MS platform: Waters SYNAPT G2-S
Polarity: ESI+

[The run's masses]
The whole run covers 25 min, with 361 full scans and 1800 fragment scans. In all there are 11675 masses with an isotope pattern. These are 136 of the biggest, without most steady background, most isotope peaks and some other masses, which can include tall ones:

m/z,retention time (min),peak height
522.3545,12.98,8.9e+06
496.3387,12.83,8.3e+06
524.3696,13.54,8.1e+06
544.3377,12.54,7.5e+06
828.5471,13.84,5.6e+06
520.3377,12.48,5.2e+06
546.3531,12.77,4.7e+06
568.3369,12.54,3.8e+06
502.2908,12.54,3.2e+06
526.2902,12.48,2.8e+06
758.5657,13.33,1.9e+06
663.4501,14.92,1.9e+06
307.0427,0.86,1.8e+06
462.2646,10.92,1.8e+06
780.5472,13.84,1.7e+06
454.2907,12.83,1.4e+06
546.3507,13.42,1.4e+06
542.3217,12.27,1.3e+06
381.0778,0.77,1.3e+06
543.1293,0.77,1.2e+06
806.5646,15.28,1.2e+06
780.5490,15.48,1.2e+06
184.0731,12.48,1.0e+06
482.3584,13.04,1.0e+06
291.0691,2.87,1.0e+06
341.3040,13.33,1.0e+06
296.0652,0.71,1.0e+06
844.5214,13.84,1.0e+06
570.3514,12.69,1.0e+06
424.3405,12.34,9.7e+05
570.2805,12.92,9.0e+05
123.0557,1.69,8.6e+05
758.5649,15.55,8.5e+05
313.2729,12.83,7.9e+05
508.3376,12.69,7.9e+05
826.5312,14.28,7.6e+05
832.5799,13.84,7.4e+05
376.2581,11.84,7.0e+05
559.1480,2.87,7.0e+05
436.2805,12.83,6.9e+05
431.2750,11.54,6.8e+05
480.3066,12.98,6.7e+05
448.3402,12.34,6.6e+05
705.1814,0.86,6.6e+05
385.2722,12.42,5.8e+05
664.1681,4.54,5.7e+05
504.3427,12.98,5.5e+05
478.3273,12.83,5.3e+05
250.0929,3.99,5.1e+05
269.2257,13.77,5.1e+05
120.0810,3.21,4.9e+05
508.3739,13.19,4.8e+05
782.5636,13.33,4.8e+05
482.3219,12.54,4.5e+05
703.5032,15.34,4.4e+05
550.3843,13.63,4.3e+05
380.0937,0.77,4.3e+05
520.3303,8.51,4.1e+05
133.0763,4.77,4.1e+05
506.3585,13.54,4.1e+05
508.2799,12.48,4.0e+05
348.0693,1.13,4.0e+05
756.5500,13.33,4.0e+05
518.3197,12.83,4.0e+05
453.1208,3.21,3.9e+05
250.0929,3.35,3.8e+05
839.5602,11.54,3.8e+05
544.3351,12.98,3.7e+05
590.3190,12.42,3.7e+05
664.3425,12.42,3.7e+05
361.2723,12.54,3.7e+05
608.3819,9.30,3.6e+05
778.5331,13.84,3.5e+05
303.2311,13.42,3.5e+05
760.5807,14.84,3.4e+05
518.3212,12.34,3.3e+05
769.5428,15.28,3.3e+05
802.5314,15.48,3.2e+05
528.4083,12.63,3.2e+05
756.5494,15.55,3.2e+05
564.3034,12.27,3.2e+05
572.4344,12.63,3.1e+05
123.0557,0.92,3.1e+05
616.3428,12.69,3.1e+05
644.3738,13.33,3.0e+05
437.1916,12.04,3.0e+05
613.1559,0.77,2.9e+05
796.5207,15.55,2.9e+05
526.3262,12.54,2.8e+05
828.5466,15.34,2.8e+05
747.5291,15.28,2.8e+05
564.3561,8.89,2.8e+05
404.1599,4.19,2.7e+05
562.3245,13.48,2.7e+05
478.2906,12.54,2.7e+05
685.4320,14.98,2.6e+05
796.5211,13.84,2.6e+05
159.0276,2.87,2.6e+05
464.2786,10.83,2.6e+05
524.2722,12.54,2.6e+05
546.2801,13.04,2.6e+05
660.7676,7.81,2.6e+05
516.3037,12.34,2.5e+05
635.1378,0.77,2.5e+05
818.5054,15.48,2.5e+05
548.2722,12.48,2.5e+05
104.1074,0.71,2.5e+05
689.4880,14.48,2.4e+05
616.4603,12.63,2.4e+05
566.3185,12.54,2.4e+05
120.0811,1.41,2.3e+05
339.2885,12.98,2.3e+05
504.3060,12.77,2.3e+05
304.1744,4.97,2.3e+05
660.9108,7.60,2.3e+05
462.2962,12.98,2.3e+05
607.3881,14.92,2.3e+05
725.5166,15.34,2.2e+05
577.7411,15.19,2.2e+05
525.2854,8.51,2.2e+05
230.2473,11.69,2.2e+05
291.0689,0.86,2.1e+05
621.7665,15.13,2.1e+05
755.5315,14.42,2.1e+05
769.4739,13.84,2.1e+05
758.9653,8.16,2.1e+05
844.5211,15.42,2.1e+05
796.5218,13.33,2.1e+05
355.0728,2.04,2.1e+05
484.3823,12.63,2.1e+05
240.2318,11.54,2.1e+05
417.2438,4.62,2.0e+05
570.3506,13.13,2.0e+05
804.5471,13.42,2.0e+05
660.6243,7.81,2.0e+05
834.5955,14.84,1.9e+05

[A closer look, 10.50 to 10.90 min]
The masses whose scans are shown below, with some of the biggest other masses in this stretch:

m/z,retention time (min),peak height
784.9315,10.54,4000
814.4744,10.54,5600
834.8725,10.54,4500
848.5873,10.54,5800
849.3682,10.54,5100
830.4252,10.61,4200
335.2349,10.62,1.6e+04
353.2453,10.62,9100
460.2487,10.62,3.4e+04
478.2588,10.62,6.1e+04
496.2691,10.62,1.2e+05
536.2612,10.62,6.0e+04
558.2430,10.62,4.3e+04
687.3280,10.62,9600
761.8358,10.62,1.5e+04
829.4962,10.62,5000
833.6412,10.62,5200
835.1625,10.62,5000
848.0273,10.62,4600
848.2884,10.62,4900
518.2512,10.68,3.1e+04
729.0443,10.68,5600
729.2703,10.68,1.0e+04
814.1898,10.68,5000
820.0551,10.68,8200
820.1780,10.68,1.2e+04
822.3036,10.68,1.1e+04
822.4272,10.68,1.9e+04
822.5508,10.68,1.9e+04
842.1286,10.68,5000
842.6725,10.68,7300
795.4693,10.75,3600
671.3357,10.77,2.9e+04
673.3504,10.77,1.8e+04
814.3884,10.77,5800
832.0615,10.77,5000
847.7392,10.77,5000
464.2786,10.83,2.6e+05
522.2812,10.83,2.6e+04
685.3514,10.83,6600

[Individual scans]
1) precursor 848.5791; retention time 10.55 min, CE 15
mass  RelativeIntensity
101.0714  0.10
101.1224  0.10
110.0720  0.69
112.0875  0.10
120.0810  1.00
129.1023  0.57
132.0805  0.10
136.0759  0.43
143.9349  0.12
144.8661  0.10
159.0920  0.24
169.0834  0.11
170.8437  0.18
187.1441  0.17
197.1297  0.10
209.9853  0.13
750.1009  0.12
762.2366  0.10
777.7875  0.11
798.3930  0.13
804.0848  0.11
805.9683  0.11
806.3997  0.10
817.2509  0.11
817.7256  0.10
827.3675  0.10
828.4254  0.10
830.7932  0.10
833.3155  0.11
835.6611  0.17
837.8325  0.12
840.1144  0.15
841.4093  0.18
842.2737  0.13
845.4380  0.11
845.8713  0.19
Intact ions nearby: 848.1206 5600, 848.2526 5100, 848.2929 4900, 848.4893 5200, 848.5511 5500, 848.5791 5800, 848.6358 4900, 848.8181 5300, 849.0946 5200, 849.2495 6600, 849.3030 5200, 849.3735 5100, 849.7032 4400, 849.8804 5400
Fragments with one fitting formula: 159.0920 C10H11N2+, 136.0759 C8H10NO+, 132.0805 C9H10N+, 129.1023 C6H13N2O+, 120.0810 C8H10N+, 101.0714 C4H9N2O+. Commonly read as 159.0920 (tryptophan immonium), 136.0759 (tyrosine immonium), 120.0810 (phenylalanine immonium), though other structures fit. No confident formula. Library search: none. The spectrum may be mixed.

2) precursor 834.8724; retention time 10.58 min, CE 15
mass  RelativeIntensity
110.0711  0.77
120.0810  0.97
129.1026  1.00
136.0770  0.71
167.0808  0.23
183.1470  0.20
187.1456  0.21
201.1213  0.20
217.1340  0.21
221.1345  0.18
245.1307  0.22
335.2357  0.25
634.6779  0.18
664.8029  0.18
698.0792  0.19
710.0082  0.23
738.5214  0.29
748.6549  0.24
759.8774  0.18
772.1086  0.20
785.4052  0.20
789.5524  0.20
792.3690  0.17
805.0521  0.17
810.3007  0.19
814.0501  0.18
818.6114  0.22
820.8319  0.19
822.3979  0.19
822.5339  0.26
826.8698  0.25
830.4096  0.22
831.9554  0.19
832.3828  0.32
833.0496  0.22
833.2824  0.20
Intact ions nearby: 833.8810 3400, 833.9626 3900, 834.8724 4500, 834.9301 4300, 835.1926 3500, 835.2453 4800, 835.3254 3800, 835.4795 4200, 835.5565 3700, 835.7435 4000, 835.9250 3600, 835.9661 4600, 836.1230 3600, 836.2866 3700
Fragments with one fitting formula: 129.1026 C6H13N2O+, 120.0810 C8H10N+, 110.0711 C5H8N3+. Commonly read as 120.0810 (phenylalanine immonium), 110.0711 (histidine immonium), though other structures fit. No confident formula. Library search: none. The spectrum may be mixed.

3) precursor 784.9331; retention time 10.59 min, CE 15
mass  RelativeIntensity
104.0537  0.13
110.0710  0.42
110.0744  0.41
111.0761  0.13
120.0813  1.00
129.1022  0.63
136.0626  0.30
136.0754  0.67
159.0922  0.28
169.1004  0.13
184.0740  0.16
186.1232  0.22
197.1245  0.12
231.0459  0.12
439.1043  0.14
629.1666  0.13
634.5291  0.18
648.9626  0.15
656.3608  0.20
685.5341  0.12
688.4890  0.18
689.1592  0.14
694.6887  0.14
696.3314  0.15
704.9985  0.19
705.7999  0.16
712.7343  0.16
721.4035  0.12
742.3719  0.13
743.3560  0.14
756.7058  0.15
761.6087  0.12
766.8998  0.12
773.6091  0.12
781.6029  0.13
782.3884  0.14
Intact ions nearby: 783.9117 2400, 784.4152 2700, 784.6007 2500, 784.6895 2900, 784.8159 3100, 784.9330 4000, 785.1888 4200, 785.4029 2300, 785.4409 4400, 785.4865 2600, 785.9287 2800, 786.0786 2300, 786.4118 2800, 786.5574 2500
Fragments with one fitting formula: 159.0922 C10H11N2+, 120.0813 C8H10N+, 110.0710 C5H8N3+. Commonly read as 159.0922 (tryptophan immonium), 120.0813 (phenylalanine immonium), 110.0710 (histidine immonium), though other structures fit. No confident formula. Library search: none. The spectrum may be mixed.

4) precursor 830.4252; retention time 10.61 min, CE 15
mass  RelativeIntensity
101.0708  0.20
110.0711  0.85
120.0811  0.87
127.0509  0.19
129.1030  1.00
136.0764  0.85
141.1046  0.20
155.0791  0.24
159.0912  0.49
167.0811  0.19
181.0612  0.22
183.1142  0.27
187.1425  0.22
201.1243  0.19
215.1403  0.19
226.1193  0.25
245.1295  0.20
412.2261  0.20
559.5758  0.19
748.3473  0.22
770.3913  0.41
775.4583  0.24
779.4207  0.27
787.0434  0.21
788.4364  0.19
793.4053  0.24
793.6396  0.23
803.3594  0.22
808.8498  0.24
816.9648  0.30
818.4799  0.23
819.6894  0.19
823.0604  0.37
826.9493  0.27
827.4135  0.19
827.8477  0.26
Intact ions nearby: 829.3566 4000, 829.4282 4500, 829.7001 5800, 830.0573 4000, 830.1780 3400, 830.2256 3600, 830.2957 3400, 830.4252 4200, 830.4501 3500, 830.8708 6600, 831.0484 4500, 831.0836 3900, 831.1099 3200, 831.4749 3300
Fragments with one fitting formula: 159.0912 C10H11N2+, 136.0764 C8H10NO+, 129.1030 C6H13N2O+, 120.0811 C8H10N+, 110.0711 C5H8N3+, 101.0708 C4H9N2O+. Commonly read as 159.0912 (tryptophan immonium), 136.0764 (tyrosine immonium), 120.0811 (phenylalanine immonium), though other structures fit. No confident formula. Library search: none. The spectrum may be mixed.

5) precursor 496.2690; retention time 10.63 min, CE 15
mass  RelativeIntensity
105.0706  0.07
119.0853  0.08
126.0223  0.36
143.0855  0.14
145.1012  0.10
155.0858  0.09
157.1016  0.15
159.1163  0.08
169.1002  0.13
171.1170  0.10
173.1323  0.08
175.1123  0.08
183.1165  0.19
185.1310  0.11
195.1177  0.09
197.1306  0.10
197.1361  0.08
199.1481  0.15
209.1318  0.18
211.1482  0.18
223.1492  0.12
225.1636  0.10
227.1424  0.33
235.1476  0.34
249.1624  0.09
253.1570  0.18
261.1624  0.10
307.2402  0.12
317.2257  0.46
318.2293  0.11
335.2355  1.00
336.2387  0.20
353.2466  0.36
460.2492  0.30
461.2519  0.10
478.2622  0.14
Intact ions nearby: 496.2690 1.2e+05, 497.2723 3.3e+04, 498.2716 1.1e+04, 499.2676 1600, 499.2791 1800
Ion formula C26H42NO6S+; adduct and structure open. Estimated probability 1.00. Likely class: Steroids and steroid derivatives.
Peaks:
- 105.0706 C8H9+
- 119.0853 C9H11+
- 126.0223 C2H8NO3S+
- 143.0855 C11H11+
- 145.1012 C11H13+
- 155.0858 C12H11+
- 157.1016 C12H13+
- 159.1163 C12H15+
- 171.1170 C13H15+
- 173.1323 C13H17+
- 175.1123 C12H15O+
- 183.1165 C14H15+
- 195.1177 C15H15+
- 197.1361 C12H21S+
- 199.1481 C15H19+
- 209.1318 C16H17+
- 211.1482 C16H19+
- 223.1492 C17H19+
- 225.1636 C17H21+
- 227.1424 C16H19O+
- 235.1476 C18H19+
- 317.2257 C24H29+
- 353.2466 C24H33O2+
- 478.2622 C26H40NO5S+ loss of H2O

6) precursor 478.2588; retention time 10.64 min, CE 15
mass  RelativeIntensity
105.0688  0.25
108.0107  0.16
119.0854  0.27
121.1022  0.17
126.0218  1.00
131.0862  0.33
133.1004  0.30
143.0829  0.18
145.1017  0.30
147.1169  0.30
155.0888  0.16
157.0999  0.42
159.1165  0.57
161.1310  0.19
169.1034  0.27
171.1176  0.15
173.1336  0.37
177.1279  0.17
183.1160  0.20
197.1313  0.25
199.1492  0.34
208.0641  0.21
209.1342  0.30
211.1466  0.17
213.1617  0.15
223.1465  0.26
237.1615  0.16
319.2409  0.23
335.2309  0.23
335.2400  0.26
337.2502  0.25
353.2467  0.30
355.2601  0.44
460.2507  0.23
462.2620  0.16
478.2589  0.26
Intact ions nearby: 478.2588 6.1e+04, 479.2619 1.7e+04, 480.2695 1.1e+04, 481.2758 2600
Appears at about the same time as scan 5, and the two masses fit one molecule, C26H41NO6S, as [M+H]+ there and [M+H-H2O]+ here. Going by this scan only: [M+H-2H2O]+ of C26H43NO7S; a weak lead is 7-oxo-taurodeoxycholate, CC(CCC(=O)NCCS(=O)(=O)O)C1CCC2C3C(=O)CC4CC(O)CCC4(C)C3CC(O)C12C or something close to it. Estimated probability 0.50. Likely class: Steroids and steroid derivatives. This ion alone may not settle the call.
Peaks:
- 108.0107 C2H6NO2S+
- 119.0854 C9H11+
- 121.1022 C9H13+
- 126.0218 C2H8NO3S+
- 131.0862 C10H11+
- 133.1004 C10H13+
- 145.1017 C11H13+
- 147.1169 C11H15+
- 155.0888 C9H15S+
- 159.1165 C12H15+
- 171.1176 C13H15+
- 173.1336 C13H17+
- 177.1279 C12H17O+
- 199.1492 C15H19+
- 208.0641 C7H14NO4S+
- 335.2400 C21H35OS+
- 353.2467 C24H33O2+
- 460.2507 C26H38NO4S+ loss of H2O
- 478.2589 precursor

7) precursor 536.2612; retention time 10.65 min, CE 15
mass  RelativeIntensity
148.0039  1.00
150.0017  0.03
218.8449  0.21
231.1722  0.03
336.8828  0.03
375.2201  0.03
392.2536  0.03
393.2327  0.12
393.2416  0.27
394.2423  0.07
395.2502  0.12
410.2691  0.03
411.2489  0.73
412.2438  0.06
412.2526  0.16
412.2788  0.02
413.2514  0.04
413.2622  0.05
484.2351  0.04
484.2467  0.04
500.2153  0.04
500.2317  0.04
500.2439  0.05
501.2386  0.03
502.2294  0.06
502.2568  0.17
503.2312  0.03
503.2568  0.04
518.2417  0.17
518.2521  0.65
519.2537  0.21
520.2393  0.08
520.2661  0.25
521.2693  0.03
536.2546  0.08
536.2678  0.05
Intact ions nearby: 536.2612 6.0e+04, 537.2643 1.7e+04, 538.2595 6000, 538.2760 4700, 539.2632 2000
Tentative composition C26H43NNaO7S+. This ion alone may not settle the call.

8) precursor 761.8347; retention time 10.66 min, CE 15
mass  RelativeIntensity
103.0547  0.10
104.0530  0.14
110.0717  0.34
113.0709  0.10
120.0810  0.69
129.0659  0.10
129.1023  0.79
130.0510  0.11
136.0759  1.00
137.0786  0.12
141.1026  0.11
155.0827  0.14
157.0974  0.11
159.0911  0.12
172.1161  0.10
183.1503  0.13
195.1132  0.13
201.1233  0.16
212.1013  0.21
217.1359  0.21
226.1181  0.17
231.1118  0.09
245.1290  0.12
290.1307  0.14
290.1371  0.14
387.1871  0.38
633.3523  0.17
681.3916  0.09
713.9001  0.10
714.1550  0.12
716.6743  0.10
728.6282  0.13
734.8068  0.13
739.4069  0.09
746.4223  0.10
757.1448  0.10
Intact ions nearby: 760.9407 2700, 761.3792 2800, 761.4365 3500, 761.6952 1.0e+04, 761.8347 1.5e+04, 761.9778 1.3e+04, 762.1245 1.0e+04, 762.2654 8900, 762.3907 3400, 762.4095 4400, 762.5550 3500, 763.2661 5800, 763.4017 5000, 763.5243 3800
Fragments with one fitting formula: 157.0974 C7H13N2O2+, 141.1026 C7H13N2O+, 136.0759 C8H10NO+, 129.1023 C6H13N2O+, 129.0659 C5H9N2O2+, 120.0810 C8H10N+, 113.0709 C5H9N2O+, 103.0547 C8H7+. Commonly read as 136.0759 (tyrosine immonium), 120.0810 (phenylalanine immonium), though other structures fit. No confident formula. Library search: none. The spectrum may be mixed.

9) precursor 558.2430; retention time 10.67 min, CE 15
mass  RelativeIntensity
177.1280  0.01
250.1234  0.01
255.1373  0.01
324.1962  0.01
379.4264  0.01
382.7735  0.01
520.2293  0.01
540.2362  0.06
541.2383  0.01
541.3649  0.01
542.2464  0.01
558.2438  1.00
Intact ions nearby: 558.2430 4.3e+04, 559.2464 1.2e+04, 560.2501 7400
Tentative composition C31H37NNaO7+. Estimated probability 0.50.
Peaks:
- 177.1280 C12H17O+
- 250.1234 C17H16NO+
- 255.1373 C17H19O2+
- 324.1962 C21H26NO2+
- 520.2293 C28H35NNaO7+ loss of C3H2
- 540.2362 C31H35NNaO6+ loss of H2O
- 558.2438 precursor
Chance of each structure for C31H37NO7 [M+Na]+:
- CC(=CC=CC(C)C=C(C)C(=O)C1C2C(CC(C)C)C(=O)NC23CC1(O)c1cc(O)c(C)cc1C3=O)C(=O)O 12%
- something else 88%

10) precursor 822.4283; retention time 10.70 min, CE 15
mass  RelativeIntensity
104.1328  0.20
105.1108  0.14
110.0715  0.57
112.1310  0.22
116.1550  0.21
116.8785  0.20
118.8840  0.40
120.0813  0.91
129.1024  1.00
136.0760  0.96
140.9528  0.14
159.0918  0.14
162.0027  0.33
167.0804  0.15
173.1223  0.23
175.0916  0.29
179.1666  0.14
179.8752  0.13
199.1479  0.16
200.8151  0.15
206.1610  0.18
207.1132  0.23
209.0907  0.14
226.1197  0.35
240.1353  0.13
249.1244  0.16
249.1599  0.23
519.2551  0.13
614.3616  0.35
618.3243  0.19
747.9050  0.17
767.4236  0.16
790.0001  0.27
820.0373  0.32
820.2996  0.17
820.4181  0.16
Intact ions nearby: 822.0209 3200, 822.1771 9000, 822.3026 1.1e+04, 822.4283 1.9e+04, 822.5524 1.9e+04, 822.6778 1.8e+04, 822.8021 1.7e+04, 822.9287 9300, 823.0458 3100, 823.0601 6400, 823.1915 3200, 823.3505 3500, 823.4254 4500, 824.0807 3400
Fragments with one fitting formula: 159.0918 C10H11N2+, 136.0760 C8H10NO+, 129.1024 C6H13N2O+, 120.0813 C8H10N+, 110.0715 C5H8N3+. Commonly read as 136.0760 (tyrosine immonium), 120.0813 (phenylalanine immonium), 110.0715 (histidine immonium), though other structures fit. No confident formula. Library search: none. The spectrum may be mixed.

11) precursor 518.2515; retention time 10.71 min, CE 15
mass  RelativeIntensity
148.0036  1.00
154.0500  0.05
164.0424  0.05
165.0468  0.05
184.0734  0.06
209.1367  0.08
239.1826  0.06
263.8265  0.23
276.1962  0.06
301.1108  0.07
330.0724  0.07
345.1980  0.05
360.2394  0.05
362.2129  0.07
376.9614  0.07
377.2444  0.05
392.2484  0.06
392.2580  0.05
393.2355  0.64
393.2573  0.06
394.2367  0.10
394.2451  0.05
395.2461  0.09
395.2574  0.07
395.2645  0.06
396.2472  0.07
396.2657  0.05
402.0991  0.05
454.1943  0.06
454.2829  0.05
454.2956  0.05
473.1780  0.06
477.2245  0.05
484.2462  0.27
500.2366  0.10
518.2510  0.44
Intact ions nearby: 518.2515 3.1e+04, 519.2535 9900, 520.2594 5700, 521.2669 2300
Elutes with scan 5, and together they fit one molecule, C26H41NO6S, as [M+H]+ there and [M+Na]+ here. So this ion is probably C26H41NNaO6S+.
Peaks:
- 154.0500 C7H8NO3+
- 209.1367 C13H21S+
- 239.1826 C15H27S+
- 276.1962 C17H26NO2+
- 301.1108 C14H21O5S+
- 360.2394 C18H34NO6+
- 377.2444 C24H34NaO2+
- 392.2484 C19H38NO5S+
- 392.2580 C24H35NNaO2+
- 393.2355 C22H35NO3S+•
- 393.2573 C25H38NaS+
- 395.2574 C24H36NaO3+
- 454.2956 C26H41NNaO4+ loss of O2S
- 518.2510 precursor

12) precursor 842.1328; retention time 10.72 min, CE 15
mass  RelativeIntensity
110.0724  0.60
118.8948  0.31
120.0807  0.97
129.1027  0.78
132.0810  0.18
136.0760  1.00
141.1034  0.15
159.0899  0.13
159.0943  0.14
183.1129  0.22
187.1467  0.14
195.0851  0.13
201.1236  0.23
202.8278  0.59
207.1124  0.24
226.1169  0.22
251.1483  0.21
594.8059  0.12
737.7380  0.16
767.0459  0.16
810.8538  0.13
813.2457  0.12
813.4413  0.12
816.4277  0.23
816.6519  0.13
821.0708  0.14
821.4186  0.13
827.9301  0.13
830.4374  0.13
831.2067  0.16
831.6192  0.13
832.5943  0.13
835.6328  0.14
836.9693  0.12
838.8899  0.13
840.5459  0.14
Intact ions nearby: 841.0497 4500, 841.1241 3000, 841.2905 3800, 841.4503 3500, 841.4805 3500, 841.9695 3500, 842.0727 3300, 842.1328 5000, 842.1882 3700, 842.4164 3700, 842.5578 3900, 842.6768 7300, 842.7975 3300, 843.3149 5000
Fragments with one fitting formula: 136.0760 C8H10NO+, 132.0810 C9H10N+, 129.1027 C6H13N2O+, 120.0807 C8H10N+. Commonly read as 136.0760 (tyrosine immonium), 120.0807 (phenylalanine immonium), though other structures fit. No confident formula. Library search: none. The spectrum may be mixed.

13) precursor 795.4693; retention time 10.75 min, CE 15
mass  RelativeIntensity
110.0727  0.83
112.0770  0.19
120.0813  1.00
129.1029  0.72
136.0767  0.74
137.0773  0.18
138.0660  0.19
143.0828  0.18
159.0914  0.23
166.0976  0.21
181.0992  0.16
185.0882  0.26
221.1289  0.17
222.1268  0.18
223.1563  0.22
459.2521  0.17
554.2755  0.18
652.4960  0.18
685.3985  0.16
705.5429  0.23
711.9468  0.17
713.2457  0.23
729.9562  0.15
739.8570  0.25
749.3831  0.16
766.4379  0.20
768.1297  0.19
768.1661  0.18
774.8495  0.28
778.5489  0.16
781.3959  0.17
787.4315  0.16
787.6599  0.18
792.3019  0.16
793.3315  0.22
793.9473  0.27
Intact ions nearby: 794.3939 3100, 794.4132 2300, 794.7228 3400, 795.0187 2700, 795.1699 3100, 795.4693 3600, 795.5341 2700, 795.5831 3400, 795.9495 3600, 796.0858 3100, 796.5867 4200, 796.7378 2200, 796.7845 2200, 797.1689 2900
Fragments with one fitting formula: 166.0976 C8H12N3O+, 159.0914 C10H11N2+, 138.0660 C6H8N3O+, 129.1029 C6H13N2O+, 120.0813 C8H10N+. Commonly read as 159.0914 (tryptophan immonium), 120.0813 (phenylalanine immonium), though other structures fit. No confident formula. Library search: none. The spectrum may be mixed.

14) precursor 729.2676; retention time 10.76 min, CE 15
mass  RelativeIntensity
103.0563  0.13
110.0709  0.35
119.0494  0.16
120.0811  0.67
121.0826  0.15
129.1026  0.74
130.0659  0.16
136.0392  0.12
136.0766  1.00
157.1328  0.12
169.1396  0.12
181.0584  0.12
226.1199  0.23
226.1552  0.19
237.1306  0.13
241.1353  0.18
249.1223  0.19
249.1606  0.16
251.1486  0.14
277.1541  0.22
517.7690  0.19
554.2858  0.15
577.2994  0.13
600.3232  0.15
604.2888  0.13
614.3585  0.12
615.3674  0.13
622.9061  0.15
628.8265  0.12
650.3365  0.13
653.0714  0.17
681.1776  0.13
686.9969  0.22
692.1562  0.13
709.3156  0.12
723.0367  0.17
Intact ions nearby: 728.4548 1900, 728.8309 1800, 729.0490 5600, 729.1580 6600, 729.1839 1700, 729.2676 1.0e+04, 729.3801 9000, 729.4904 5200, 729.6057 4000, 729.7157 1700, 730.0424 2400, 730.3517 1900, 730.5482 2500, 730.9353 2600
Fragments with one fitting formula: 136.0766 C8H10NO+, 130.0659 C9H8N+, 129.1026 C6H13N2O+, 120.0811 C8H10N+, 110.0709 C5H8N3+. Commonly read as 136.0766 (tyrosine immonium), 130.0659 (indole methylene), 120.0811 (phenylalanine immonium), though other structures fit. No confident formula. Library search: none. The spectrum may be mixed.

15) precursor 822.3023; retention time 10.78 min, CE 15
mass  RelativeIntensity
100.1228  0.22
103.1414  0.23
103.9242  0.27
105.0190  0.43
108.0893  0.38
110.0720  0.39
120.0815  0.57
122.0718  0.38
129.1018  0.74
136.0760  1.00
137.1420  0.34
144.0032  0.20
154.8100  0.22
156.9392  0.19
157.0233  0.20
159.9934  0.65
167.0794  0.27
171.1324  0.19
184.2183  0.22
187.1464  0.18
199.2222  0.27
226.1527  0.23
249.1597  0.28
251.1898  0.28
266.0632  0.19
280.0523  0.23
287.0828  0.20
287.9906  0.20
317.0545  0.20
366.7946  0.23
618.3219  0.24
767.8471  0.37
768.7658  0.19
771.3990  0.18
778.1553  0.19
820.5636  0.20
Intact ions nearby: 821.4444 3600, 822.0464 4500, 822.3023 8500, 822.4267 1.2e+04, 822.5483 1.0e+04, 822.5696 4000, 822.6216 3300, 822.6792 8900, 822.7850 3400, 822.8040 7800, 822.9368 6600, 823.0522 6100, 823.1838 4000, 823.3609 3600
Fragments with one fitting formula: 136.0760 C8H10NO+, 120.0815 C8H10N+, 105.0190 C3H5O4+. Commonly read as 136.0760 (tyrosine immonium), 120.0815 (phenylalanine immonium), though other structures fit. No confident formula. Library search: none. The spectrum may be mixed.

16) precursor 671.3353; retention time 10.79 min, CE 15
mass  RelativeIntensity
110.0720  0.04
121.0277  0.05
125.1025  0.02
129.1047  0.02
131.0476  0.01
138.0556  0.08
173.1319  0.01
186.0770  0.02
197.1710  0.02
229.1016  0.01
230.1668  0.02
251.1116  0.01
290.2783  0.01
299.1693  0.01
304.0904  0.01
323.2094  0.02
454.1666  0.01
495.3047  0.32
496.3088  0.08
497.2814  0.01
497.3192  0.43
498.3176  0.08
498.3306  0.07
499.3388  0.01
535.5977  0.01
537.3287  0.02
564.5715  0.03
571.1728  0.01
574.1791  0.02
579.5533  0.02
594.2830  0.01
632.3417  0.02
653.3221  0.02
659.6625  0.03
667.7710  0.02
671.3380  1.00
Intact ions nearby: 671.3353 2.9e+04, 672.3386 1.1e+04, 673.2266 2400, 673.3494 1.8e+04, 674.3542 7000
Neutral losses: C6H8O6 to 495.3047. Fragments with one fitting formula: 138.0556 C7H8NO2+. No confident formula. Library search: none.

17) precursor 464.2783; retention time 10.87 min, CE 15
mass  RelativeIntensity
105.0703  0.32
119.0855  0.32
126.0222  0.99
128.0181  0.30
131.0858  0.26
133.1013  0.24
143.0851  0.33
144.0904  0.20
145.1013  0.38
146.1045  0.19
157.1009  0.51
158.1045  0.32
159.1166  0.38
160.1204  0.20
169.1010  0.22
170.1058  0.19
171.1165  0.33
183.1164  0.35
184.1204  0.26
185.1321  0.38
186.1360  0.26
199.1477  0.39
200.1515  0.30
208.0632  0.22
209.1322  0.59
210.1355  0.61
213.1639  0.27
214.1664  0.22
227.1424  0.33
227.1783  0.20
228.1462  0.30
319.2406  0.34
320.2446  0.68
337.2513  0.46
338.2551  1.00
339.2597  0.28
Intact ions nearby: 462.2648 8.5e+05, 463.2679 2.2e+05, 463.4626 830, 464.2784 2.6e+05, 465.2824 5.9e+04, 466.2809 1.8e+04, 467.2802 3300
Tentative composition C26H42NO4S+. This scan alone may not settle the call. Estimated probability 0.82.
Peaks:
- 105.0703 C8H9+
- 119.0855 C9H11+
- 126.0222 C2H8NO3S+
- 131.0858 C10H11+
- 133.1013 C10H13+
- 143.0851 C11H11+
- 145.1013 C11H13+
- 157.1009 C12H13+
- 159.1166 C12H15+
- 169.1010 C13H13+
- 171.1165 C13H15+
- 183.1164 C14H15+
- 185.1321 C14H17+
- 199.1477 C15H19+
- 208.0632 C7H14NO4S+
- 209.1322 C16H17+
- 213.1639 C16H21+
- 227.1424 C16H19O+

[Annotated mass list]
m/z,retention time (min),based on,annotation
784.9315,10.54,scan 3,no label
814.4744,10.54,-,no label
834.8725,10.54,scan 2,no label
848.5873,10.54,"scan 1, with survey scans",probably an isotope peak of 848.2512
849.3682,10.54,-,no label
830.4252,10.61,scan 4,no label
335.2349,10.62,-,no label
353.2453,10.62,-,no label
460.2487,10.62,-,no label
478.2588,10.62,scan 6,"tentatively 7-oxo-taurodeoxycholate or an isomer, C26H43NO7S [M+H-2H2O]+"
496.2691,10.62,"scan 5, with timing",probably [M+H-H2O]+ of the molecule that gives 478.2588 (tentatively 7-oxo-taurodeoxycholate or an isomer)
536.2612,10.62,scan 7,tentatively C26H43NNaO7S+
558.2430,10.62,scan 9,tentatively C31H37NNaO7+
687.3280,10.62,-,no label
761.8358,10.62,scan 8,no label
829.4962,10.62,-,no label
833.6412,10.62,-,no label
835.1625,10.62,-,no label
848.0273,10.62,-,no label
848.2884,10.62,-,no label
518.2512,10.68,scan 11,tentatively C26H41NNaO6S+
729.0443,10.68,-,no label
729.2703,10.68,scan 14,no label
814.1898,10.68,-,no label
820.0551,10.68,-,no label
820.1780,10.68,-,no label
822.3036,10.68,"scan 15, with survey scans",probably an isotope peak of 820.3019
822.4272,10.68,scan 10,no label
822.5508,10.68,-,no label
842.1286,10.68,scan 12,no label
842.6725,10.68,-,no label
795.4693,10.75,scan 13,no label
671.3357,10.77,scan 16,no label
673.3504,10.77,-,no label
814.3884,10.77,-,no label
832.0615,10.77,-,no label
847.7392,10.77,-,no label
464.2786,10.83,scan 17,tentatively C26H42NO4S+
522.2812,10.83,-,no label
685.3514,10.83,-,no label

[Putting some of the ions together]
- At 10.62 min, 2 masses probably come from one molecule, tentatively 7-oxo-taurodeoxycholate or an isomer (C26H43NO7S): 478.2588 [M+H-2H2O]+ and 496.2691 [M+H-H2O]+.